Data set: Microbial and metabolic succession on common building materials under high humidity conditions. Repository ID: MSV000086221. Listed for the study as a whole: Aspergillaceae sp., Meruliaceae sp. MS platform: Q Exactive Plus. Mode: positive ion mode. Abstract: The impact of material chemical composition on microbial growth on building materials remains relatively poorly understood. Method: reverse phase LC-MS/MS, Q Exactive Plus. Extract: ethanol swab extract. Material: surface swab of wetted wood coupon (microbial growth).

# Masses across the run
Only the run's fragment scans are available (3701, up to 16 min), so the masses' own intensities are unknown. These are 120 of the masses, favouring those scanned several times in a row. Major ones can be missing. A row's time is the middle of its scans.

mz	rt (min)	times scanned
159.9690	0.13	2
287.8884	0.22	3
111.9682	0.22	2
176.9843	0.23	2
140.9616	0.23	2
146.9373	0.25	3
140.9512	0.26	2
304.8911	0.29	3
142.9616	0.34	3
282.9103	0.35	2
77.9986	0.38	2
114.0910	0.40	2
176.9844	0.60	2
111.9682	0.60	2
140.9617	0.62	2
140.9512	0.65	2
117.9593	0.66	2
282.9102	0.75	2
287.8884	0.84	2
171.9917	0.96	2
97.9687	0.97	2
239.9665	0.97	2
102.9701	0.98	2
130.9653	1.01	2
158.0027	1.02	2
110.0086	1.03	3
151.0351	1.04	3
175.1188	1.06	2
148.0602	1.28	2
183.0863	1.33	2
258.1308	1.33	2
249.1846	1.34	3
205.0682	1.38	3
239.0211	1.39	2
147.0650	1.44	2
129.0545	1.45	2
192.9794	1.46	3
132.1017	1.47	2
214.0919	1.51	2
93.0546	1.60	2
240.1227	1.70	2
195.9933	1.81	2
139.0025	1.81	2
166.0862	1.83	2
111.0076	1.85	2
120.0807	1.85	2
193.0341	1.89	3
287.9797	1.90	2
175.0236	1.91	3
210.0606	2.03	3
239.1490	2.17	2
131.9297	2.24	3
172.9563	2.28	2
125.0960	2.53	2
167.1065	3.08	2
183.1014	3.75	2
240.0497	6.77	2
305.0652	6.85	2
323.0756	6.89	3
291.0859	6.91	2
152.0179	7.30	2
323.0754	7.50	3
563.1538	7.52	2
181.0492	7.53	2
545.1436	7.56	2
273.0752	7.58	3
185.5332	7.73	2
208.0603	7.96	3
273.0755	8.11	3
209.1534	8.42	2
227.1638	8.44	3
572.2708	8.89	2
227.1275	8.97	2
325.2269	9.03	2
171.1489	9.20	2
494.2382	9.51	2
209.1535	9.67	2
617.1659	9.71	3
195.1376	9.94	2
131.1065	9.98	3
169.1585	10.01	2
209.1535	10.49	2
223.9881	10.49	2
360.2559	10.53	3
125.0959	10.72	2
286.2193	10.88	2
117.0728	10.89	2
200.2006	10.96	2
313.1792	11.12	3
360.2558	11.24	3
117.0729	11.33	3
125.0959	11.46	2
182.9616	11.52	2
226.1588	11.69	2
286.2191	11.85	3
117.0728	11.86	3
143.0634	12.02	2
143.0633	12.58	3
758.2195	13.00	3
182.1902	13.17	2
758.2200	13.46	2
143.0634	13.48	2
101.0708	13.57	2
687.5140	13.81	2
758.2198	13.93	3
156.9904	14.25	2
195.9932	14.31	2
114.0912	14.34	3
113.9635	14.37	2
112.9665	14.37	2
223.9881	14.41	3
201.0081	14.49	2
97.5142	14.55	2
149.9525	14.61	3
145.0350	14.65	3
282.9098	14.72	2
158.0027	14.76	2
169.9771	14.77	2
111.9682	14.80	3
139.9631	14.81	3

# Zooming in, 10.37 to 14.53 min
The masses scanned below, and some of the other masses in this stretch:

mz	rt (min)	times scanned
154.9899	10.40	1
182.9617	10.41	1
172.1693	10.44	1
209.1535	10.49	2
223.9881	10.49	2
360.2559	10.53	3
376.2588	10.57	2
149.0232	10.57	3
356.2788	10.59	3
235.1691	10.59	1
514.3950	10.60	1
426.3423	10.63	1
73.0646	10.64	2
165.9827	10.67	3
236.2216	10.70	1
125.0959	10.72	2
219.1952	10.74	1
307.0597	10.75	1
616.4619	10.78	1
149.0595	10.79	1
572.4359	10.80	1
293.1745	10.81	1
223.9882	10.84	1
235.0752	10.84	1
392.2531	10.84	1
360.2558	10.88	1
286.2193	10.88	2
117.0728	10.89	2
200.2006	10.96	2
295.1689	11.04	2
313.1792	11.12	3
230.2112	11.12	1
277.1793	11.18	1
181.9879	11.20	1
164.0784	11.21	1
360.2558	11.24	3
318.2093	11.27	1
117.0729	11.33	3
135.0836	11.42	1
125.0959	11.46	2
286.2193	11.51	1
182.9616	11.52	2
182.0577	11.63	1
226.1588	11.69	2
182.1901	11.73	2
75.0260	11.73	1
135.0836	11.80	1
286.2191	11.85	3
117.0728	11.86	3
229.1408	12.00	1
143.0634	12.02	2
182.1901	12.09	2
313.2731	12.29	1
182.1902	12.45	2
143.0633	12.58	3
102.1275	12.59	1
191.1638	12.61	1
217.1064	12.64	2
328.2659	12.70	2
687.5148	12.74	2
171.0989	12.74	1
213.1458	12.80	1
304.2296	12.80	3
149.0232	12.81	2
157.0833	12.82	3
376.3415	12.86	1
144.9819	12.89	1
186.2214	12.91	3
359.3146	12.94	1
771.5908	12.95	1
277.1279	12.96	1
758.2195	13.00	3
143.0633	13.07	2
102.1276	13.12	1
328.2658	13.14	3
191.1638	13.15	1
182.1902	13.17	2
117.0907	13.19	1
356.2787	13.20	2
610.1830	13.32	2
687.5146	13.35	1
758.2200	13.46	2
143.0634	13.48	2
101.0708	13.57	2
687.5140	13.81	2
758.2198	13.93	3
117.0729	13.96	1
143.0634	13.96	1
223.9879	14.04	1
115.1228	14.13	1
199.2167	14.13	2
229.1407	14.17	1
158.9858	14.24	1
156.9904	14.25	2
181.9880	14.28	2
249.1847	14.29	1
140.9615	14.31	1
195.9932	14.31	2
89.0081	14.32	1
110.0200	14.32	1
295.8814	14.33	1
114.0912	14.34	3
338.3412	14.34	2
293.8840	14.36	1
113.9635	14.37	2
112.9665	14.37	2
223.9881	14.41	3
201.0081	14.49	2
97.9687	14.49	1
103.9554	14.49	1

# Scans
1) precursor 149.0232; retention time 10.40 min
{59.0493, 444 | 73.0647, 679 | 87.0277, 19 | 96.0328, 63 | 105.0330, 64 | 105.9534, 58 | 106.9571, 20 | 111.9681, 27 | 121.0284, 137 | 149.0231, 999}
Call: Best ion formula, uncertain: C8H5O3+. Possibly formed in the source.

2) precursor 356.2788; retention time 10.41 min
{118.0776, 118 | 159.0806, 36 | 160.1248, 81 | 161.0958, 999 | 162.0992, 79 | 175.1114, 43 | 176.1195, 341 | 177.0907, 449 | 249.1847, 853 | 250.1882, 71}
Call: Tentatively 1,4-bis(2-tert-butylperoxypropan-2-yl)benzene, CC(C)(C)OOC(C)(C)c1ccc(C(C)(C)OOC(C)(C)C)cc1 (C20H34O4, [M+NH4]+).
Fragment ions: 118.0776 C9H10+•; 161.0958 C11H13O+; 175.1114 C12H15O+; 176.1195 C12H16O+•; 177.0907 C11H13O2+
Possible structures for C20H34O4 [M+NH4]+ (probability): 1,4-bis(2-tert-butylperoxypropan-2-yl)benzene, CC(C)(C)OOC(C)(C)c1ccc(C(C)(C)OOC(C)(C)C)cc1, p=57%; something else, p=43%

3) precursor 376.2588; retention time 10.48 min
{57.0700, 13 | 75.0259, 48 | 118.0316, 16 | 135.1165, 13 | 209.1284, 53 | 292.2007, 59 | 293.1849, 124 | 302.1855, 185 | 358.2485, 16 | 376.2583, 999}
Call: Likely CC(C)(C)C(=O)Nc1cc(NC(=O)C(C)(C)C)cc(NC(=O)C(C)(C)C)c1 (C21H33N3O3, [M+H]+).
Fragment ions: 57.0700 C4H9+; 135.1165 C10H15+; 209.1284 C11H17N2O2+; 292.2007 C16H26N3O2+; 293.1849 C16H25N2O3+; 302.1855 C17H24N3O2+; 358.2485 C21H32N3O2+; 376.2583 C21H34N3O3+ (precursor)
Possible structures for C21H33N3O3 [M+H]+ (probability): CC(C)(C)C(=O)Nc1cc(NC(=O)C(C)(C)C)cc(NC(=O)C(C)(C)C)c1, p=75%; something else, p=25%

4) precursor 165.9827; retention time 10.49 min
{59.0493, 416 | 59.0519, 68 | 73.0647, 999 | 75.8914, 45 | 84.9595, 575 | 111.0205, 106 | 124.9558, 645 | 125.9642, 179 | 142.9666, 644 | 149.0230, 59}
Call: Likely inorganic or metal-containing ion. A better scan would help confirm this.

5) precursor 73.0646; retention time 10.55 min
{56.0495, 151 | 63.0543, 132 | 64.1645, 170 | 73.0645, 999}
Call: Ion formula C4H9O+; adduct and structure open. A better scan would help confirm this.

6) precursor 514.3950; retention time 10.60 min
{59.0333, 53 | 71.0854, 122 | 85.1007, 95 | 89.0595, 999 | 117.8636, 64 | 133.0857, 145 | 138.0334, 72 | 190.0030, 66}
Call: C25H56NO9+; most likely C25H52O9 as [M+NH4]+. No structure assigned. Class: Organooxygen compounds.
Fragment ions: 71.0854 C5H11+; 85.1007 C6H13+; 89.0595 C4H9O2+; 133.0857 C6H13O3+
Possible structures for C25H52O9 [M+NH4]+ (probability): CCCCCCCCCOCCOCCOCCOCCOCCOCCOCCOCCO, p=46%; CC(C)CCCCCCOCCOCCOCCOCCOCCOCCOCCOCCO (in silico), p=3%; something else, p=51%

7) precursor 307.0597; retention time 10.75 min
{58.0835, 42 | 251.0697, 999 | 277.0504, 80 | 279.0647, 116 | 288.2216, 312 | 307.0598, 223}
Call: Ion formula C18H11O5+; adduct and structure open.
Fragment ions: 251.0697 C16H11O3+; 279.0647 C17H11O4+; 307.0598 C18H11O5+ (precursor)

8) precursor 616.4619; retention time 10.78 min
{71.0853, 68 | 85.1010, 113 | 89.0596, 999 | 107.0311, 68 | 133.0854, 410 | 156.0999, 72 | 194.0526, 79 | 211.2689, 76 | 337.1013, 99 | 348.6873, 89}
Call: Tentatively CCCCCCCCCCOCCOCCOCCOCCOCCOCCOCCOCCOCCOCCO or a related isomer (C30H62O11, [M+NH4]+). Class: Organooxygen compounds.
Fragment ions: 71.0853 C5H11+; 85.1010 C6H13+; 89.0596 C4H9O2+; 133.0854 C6H13O3+

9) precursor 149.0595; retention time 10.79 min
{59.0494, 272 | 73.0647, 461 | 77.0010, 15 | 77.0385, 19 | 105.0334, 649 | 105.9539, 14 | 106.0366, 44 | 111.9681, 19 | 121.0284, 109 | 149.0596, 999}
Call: Ion formula C9H9O2+; adduct and structure open.
Fragment ions: 105.0334 C7H5O+; 121.0284 C7H5O2+; 149.0596 C9H9O2+ (precursor)

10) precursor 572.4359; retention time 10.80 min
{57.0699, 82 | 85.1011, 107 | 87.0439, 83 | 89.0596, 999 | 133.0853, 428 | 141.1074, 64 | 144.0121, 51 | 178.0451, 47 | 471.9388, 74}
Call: C28H62NO10+; most likely C28H58O10 as [M+NH4]+. No structure assigned. Class: Organooxygen compounds.
Fragment ions: 57.0699 C4H9+; 85.1011 C6H13+; 87.0439 C4H7O2+; 89.0596 C4H9O2+; 133.0853 C6H13O3+
Possible structures for C28H58O10 [M+NH4]+ (probability): CCCCCCCCCCOCCOCCOCCOCCOCCOCCOCCOCCOCCO, p=53%; CC(C)CCCCCCCOCCOCCOCCOCCOCCOCCOCCOCCOCCO, p=4%; something else, p=43%

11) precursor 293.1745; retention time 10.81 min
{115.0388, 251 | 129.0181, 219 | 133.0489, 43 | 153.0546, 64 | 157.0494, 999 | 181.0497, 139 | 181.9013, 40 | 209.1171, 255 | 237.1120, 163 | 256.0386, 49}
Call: Ion formula C17H25O4+; adduct and structure open.
Fragment ions: 115.0388 C5H7O3+; 129.0181 C5H5O4+; 133.0489 C5H9O4+; 153.0546 C8H9O3+; 157.0494 C7H9O4+; 181.0497 C9H9O4+; 209.1171 C12H17O3+; 237.1120 C13H17O4+

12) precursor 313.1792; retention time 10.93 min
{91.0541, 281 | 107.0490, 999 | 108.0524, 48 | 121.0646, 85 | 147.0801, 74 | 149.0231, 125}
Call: Best ion formula, uncertain: C20H25O3+.
Fragment ions: 91.0541 C7H7+; 107.0490 C7H7O+; 121.0646 C8H9O+; 147.0801 C10H11O+; 149.0231 C8H5O3+

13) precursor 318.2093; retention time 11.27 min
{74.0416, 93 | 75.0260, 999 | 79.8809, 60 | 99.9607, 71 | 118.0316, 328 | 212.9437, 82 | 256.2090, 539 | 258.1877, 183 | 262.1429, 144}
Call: Best ion formula, uncertain: C16H32NO3S+.
Fragment ions: 75.0260 C3H7S+; 118.0316 C4H8NOS+; 256.2090 C15H30NS+; 258.1877 C14H28NOS+

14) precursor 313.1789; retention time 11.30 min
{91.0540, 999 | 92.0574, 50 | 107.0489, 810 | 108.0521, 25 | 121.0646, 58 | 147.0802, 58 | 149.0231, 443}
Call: C20H25O3+; most likely C20H24O3 as [M+H]+. No structure assigned.
Fragment ions: 91.0540 C7H7+; 107.0489 C7H7O+; 121.0646 C8H9O+; 147.0802 C10H11O+; 149.0231 C8H5O3+

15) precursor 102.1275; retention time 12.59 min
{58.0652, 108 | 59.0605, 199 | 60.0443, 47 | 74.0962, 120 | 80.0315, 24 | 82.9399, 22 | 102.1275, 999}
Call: Ion formula C6H16N+; adduct and structure open.

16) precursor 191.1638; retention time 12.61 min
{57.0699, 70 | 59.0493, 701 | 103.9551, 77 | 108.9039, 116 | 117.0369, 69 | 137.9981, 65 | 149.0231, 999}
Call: C10H23O3+; most likely C10H22O3 as [M+H]+. No structure assigned. Some main peaks are unassigned, so the spectrum may be mixed.

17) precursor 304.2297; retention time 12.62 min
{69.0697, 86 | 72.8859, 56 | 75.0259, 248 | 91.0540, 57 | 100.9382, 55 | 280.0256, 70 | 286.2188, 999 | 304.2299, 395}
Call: Best ion formula, uncertain: C16H34NO2S+. A better scan would help confirm this.
Fragment ions: 69.0697 C5H9+; 75.0259 C3H7S+; 91.0540 C7H7+; 286.2188 C16H32NOS+; 304.2299 C16H34NO2S+ (precursor)
Possible structures for C16H33NO2S [M+H]+ (probability): 4-[[methyl(9-sulfanylnonyl)amino]methyl]oxan-4-ol, CN(CCCCCCCCCS)CC1(O)CCOCC1, p=18%; something else, p=82%

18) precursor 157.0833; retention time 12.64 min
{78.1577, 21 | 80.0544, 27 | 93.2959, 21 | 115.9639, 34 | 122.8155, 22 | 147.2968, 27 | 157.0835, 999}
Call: Ion formula C6H14NaO3+; adduct and structure open. This ion alone may not settle the call.

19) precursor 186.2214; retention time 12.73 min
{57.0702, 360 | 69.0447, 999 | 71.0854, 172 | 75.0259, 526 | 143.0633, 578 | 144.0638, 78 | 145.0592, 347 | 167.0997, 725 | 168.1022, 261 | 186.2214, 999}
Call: Best ion formula, uncertain: C12H28N+. A better scan would help confirm this. Some main peaks are unassigned, so the spectrum may be mixed.

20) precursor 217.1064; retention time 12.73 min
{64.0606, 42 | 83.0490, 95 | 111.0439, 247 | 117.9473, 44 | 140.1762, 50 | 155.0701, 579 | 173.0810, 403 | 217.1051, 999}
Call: Low-mass fragments fit 155.0701 C8H11O3+, 111.0439 C6H7O2+, 83.0490 C5H7O+. Formula candidates: C10H17O5+ 0.41. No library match.

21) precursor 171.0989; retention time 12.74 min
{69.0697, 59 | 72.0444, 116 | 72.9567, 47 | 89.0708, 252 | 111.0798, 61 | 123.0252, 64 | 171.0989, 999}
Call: Ion formula C7H16NaO3+; adduct and structure open. This ion alone may not settle the call.

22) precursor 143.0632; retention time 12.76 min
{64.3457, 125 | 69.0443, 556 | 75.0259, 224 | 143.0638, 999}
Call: C6H11N2S+; most likely C6H10N2S as [M+H]+. No structure assigned.
Fragment ions: 69.0443 C3H5N2+; 75.0259 C3H7S+; 143.0638 C6H11N2S+ (precursor)
Possible structures for C6H10N2S [M+H]+ (probability): 3-imidazol-1-ylpropane-1-thiol, SCCCn1ccnc1, p=15%; something else, p=85%

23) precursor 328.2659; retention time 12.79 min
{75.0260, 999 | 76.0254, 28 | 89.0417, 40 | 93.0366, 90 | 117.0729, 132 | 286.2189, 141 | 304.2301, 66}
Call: Losses from the precursor: C3H6 to 286.2189. Formula candidates: C19H38NOS+ 0.83. Top candidate: [M+H]+ of C19H37NOS. Under C19H38NOS+: fragments: 286.2189 C16H32NOS+, 117.0729 C6H13S+, 93.0366 C3H9OS+, 75.0260 C3H7S+. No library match.

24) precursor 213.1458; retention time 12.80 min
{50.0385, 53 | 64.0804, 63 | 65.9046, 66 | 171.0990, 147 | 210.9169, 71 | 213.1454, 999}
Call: Ion formula C10H22NaO3+; adduct and structure open. This ion alone may not settle the call.

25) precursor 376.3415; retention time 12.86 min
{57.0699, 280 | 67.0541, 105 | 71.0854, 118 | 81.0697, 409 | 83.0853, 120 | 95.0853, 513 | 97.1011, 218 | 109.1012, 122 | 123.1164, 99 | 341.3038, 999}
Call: Tentative: MG 18:0 (C21H42O4, [M+NH4]+). Branching and the place of the chain on the backbone are not determined. (monoacylglycerol).
Fragment ions: 71.0854 C5H11+; 81.0697 C6H9+; 83.0853 C6H11+; 95.0853 C7H11+; 97.1011 C7H13+; 109.1012 C8H13+; 123.1164 C9H15+; 341.3038 C21H41O3+

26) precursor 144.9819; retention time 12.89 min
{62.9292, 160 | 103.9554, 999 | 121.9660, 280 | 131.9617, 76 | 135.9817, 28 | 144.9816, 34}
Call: Likely inorganic or metal-containing ion.

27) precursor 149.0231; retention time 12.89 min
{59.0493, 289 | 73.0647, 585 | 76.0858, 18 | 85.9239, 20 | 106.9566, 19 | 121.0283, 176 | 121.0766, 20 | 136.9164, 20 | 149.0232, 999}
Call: Best ion formula, uncertain: C8H5O3+. A better scan would help confirm this.

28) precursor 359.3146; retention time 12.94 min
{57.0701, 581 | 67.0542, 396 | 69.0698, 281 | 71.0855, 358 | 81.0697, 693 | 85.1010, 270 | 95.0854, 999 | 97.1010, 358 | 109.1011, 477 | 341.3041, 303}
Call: Elutes with scan 25, and together they fit one molecule, C21H42O4, as [M+NH4]+ there and [M+H]+ here. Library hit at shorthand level: MG 18:0 | C21H42O4 | [M+H]+. Branching and the place of the chain on the backbone are not determined. Belongs to monoacylglycerol.
Fragment ions: 57.0701 C4H9+; 67.0542 C5H7+; 69.0698 C5H9+; 71.0855 C5H11+; 81.0697 C6H9+; 85.1010 C6H13+; 95.0854 C7H11+; 97.1010 C7H13+; 109.1011 C8H13+; 341.3041 C21H41O3+

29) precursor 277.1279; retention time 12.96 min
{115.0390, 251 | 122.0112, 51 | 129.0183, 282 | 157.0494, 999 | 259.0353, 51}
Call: Likely Triethyl citrate, CCOC(=O)CC(O)(CC(=O)OCC)C(=O)OCC (C12H20O7, [M+H]+). Class: Carboxylic acids and derivatives.
Fragment ions: 115.0390 C5H7O3+; 129.0183 C5H5O4+; 157.0494 C7H9O4+
Possible structures for C12H20O7 [M+H]+ (probability): Triethyl citrate, CCOC(=O)CC(O)(CC(=O)OCC)C(=O)OCC, p=90%; triethyl 1-hydroxypropane-1,2,3-tricarboxylate, CCOC(=O)CC(C(=O)OCC)C(O)C(=O)OCC, p=4%; something else, p=6%

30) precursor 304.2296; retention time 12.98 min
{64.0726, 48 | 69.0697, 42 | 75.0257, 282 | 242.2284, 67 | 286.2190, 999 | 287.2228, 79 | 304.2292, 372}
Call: Best ion formula, uncertain: C16H34NO2S+. A better scan would help confirm this.
Fragment ions: 69.0697 C5H9+; 75.0257 C3H7S+; 286.2190 C16H32NOS+; 304.2292 C16H34NO2S+ (precursor)
Possible structures for C16H33NO2S [M+H]+ (probability): 4-[[methyl(9-sulfanylnonyl)amino]methyl]oxan-4-ol, CN(CCCCCCCCCS)CC1(O)CCOCC1, p=14%; something else, p=86%

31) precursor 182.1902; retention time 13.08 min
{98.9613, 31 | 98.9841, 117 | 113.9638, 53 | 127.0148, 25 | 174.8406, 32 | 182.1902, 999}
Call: Best ion formula, uncertain: C12H24N+.

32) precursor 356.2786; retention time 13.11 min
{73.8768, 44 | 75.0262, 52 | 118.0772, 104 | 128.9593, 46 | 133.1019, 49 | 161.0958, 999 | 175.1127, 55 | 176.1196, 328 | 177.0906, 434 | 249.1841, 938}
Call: Tentatively 1,4-bis(2-tert-butylperoxypropan-2-yl)benzene, CC(C)(C)OOC(C)(C)c1ccc(C(C)(C)OOC(C)(C)C)cc1 (C20H34O4, [M+NH4]+).
Fragment ions: 118.0772 C9H10+•; 133.1019 C10H13+; 161.0958 C11H13O+; 176.1196 C12H16O+•; 177.0906 C11H13O2+
Possible structures for C20H34O4 [M+NH4]+ (probability): 1,4-bis(2-tert-butylperoxypropan-2-yl)benzene, CC(C)(C)OOC(C)(C)c1ccc(C(C)(C)OOC(C)(C)C)cc1, p=56%; something else, p=44%

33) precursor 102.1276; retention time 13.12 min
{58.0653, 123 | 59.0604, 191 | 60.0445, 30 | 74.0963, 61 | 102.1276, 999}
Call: Ion formula C6H16N+; adduct and structure open.

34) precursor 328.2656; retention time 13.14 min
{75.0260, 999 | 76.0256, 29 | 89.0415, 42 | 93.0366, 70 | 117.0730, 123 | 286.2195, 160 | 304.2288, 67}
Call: Losses from the precursor: C3H6 to 286.2195. Formula candidates: C19H38NOS+ 0.34. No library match.

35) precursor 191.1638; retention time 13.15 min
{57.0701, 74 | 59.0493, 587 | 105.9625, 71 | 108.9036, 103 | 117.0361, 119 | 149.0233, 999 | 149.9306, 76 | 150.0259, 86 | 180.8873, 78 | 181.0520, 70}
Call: Best ion formula, uncertain: C10H23O3+. A better scan would help confirm this. Some main peaks are unassigned, so the spectrum may be mixed.

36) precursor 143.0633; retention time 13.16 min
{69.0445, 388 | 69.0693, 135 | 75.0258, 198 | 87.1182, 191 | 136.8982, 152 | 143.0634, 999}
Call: C6H11N2S+; most likely C6H10N2S as [M+H]+. No structure assigned.
Fragment ions: 69.0445 C3H5N2+; 69.0693 C5H9+; 75.0258 C3H7S+; 143.0634 C6H11N2S+ (precursor)
Possible structures for C6H10N2S [M+H]+ (probability): 3-imidazol-1-ylpropane-1-thiol, SCCCn1ccnc1, p=14%; 1-imidazol-1-ylpropane-2-thiol, CC(S)Cn1ccnc1, p=6%; 2-pyrazol-1-ylpropane-2-thiol, CC(C)(S)n1cccn1, p=5%; something else, p=75%

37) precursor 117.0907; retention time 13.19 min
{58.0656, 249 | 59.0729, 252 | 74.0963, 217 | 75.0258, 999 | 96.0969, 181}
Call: Best ion formula, uncertain: C6H13O2+. Some main peaks are unassigned, so the spectrum may be mixed.

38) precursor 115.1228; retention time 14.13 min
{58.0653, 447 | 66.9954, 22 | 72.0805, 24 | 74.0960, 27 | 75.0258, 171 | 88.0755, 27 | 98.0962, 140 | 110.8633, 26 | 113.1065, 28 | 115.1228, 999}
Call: Ion formula C6H15N2+; adduct and structure open.
Fragment ions: 58.0653 C3H8N+; 72.0805 C4H10N+; 74.0960 C4H12N+; 98.0962 C6H12N+; 115.1228 C6H15N2+ (precursor)

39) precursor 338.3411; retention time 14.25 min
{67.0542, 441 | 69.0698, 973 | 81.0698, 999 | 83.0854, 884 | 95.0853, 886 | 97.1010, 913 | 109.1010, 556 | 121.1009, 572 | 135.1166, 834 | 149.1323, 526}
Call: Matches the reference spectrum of FA 22:1 amide: C22H43NO, ion [M+H]+. Belongs to fatty acid amide.
Fragment ions: 67.0542 C5H7+; 69.0698 C5H9+; 81.0698 C6H9+; 83.0854 C6H11+; 95.0853 C7H11+; 97.1010 C7H13+; 109.1010 C8H13+; 121.1009 C9H13+; 135.1166 C10H15+; 149.1323 C11H17+

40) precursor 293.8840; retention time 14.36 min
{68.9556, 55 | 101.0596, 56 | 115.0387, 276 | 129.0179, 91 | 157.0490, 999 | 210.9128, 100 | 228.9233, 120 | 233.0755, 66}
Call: No formula scored well. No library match.

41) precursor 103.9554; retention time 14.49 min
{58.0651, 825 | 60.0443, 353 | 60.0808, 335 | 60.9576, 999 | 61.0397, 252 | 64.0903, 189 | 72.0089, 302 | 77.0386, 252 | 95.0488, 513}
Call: No formula scored well. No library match.

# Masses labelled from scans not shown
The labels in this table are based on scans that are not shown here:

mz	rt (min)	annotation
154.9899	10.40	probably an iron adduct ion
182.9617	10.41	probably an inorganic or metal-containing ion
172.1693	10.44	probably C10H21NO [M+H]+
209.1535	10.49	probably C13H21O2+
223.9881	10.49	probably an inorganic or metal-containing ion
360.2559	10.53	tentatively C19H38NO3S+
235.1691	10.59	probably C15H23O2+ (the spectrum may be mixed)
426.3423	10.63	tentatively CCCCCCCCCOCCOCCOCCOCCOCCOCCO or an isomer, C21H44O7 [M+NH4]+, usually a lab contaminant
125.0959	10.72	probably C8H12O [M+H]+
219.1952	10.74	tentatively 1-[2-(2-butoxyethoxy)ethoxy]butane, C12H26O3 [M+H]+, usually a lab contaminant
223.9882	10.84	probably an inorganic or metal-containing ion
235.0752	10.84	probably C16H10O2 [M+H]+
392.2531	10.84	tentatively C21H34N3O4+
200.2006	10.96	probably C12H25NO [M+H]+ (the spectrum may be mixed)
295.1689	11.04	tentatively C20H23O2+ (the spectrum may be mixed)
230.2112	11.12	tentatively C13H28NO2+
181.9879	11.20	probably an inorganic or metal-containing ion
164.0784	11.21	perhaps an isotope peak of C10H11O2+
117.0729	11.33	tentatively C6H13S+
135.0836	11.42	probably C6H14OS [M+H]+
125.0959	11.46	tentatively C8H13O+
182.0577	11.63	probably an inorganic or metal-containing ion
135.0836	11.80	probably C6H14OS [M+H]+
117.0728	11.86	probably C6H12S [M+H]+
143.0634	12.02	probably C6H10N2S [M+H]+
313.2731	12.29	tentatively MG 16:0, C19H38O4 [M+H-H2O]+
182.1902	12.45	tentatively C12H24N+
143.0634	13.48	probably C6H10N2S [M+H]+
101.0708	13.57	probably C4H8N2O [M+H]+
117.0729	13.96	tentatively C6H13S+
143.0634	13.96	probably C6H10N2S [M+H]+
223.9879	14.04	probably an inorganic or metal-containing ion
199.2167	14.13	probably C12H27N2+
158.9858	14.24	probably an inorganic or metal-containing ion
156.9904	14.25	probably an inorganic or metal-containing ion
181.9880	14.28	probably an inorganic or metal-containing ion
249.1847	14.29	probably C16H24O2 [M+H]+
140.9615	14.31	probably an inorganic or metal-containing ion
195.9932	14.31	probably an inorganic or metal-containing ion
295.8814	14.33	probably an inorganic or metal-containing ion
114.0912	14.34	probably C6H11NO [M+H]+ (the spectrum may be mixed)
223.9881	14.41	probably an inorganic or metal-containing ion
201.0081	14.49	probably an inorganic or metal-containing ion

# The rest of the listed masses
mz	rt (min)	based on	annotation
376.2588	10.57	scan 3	likely CC(C)(C)C(=O)Nc1cc(NC(=O)C(C)(C)C)cc(NC(=O)C(C)(C)C)c1, C21H33N3O3 [M+H]+, usually a lab contaminant
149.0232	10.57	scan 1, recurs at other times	tentatively C8H5O3+ (perhaps background, or a peak's tail)
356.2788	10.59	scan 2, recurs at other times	tentatively 1,4-bis(2-tert-butylperoxypropan-2-yl)benzene, C20H34O4 [M+NH4]+, usually a lab contaminant (perhaps background, or a peak's tail)
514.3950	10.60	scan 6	probably C25H52O9 [M+NH4]+
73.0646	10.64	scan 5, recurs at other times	probably C4H9O+ (perhaps background, or a peak's tail)
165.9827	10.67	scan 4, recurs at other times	probably an inorganic or metal-containing ion (perhaps background, or a peak's tail)
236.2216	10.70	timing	probably [M+NH4]+ of the molecule that gives 219.1952 (tentatively 1-[2-(2-butoxyethoxy)ethoxy]butane), usually a lab contaminant
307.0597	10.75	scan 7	C18H11O5+
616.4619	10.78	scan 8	tentatively CCCCCCCCCCOCCOCCOCCOCCOCCOCCOCCOCCOCCOCCO or an isomer, C30H62O11 [M+NH4]+, usually a lab contaminant
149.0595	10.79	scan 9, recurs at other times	C9H9O2+ (perhaps background, or a peak's tail)
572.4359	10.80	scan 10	probably C28H58O10 [M+NH4]+
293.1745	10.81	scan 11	C17H25O4+
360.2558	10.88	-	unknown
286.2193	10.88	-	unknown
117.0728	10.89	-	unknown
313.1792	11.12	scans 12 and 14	probably C20H24O3 [M+H]+
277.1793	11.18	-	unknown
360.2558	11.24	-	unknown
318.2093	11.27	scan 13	tentatively C16H32NO3S+
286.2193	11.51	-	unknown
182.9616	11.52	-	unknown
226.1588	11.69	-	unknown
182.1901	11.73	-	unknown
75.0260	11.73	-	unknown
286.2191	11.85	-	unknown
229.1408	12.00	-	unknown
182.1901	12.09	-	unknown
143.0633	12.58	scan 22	probably C6H10N2S [M+H]+
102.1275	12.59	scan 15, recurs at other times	probably C6H16N+ (perhaps background, or a peak's tail)
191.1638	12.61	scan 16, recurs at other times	probably C10H22O3 [M+H]+ (the spectrum may be mixed) (perhaps background, or a peak's tail)
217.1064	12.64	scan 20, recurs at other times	unknown (perhaps background, or a peak's tail)
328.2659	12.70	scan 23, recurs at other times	unknown (perhaps background, or a peak's tail)
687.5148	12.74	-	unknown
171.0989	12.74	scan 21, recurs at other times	probably C7H16NaO3+ (perhaps background, or a peak's tail)
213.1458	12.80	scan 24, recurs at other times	probably C10H22NaO3+ (perhaps background, or a peak's tail)
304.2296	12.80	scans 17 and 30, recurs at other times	tentatively C16H34NO2S+ (perhaps background, or a peak's tail)
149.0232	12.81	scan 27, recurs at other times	tentatively C8H5O3+ (perhaps background, or a peak's tail)
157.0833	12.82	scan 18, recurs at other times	probably C6H14NaO3+ (perhaps background, or a peak's tail)
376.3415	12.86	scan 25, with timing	probably [M+NH4]+ of the molecule that gives 359.3146 (putatively MG 18:0)
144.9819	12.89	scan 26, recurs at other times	probably an inorganic or metal-containing ion (perhaps background, or a peak's tail)
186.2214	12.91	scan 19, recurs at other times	tentatively C12H28N+ (the spectrum may be mixed) (perhaps background, or a peak's tail)
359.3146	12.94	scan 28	putatively MG 18:0, C21H42O4 [M+H]+
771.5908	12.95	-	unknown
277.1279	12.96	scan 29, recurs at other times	likely Triethyl citrate, C12H20O7 [M+H]+, usually a lab contaminant (perhaps background, or a peak's tail)
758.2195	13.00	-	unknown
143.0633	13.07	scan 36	probably C6H10N2S [M+H]+
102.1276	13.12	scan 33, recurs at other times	probably C6H16N+ (perhaps background, or a peak's tail)
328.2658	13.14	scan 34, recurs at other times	unknown (perhaps background, or a peak's tail)
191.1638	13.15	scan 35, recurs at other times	tentatively C10H23O3+ (the spectrum may be mixed) (perhaps background, or a peak's tail)
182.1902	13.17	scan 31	tentatively C12H24N+
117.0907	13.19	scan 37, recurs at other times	tentatively C6H13O2+ (the spectrum may be mixed) (perhaps background, or a peak's tail)
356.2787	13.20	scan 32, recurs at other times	tentatively 1,4-bis(2-tert-butylperoxypropan-2-yl)benzene, C20H34O4 [M+NH4]+, usually a lab contaminant (perhaps background, or a peak's tail)
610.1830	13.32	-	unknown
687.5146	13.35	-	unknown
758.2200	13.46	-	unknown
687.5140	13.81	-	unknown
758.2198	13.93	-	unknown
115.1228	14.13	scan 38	C6H15N2+
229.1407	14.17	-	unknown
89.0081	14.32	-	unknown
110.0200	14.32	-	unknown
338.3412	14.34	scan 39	putatively FA 22:1 amide, C22H43NO [M+H]+, usually a lab contaminant
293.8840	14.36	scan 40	unknown
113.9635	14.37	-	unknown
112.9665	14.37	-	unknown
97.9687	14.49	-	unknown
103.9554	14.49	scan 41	unknown

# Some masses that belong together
- At 10.74 min, 2 masses probably come from one molecule, tentatively 1-[2-(2-butoxyethoxy)ethoxy]butane (C12H26O3), usually a lab contaminant: 219.1952 [M+H]+ and 236.2216 [M+NH4]+.
- At 12.94 min, 2 masses probably come from one molecule, putatively MG 18:0 (C21H42O4): 359.3146 [M+H]+ and 376.3415 [M+NH4]+.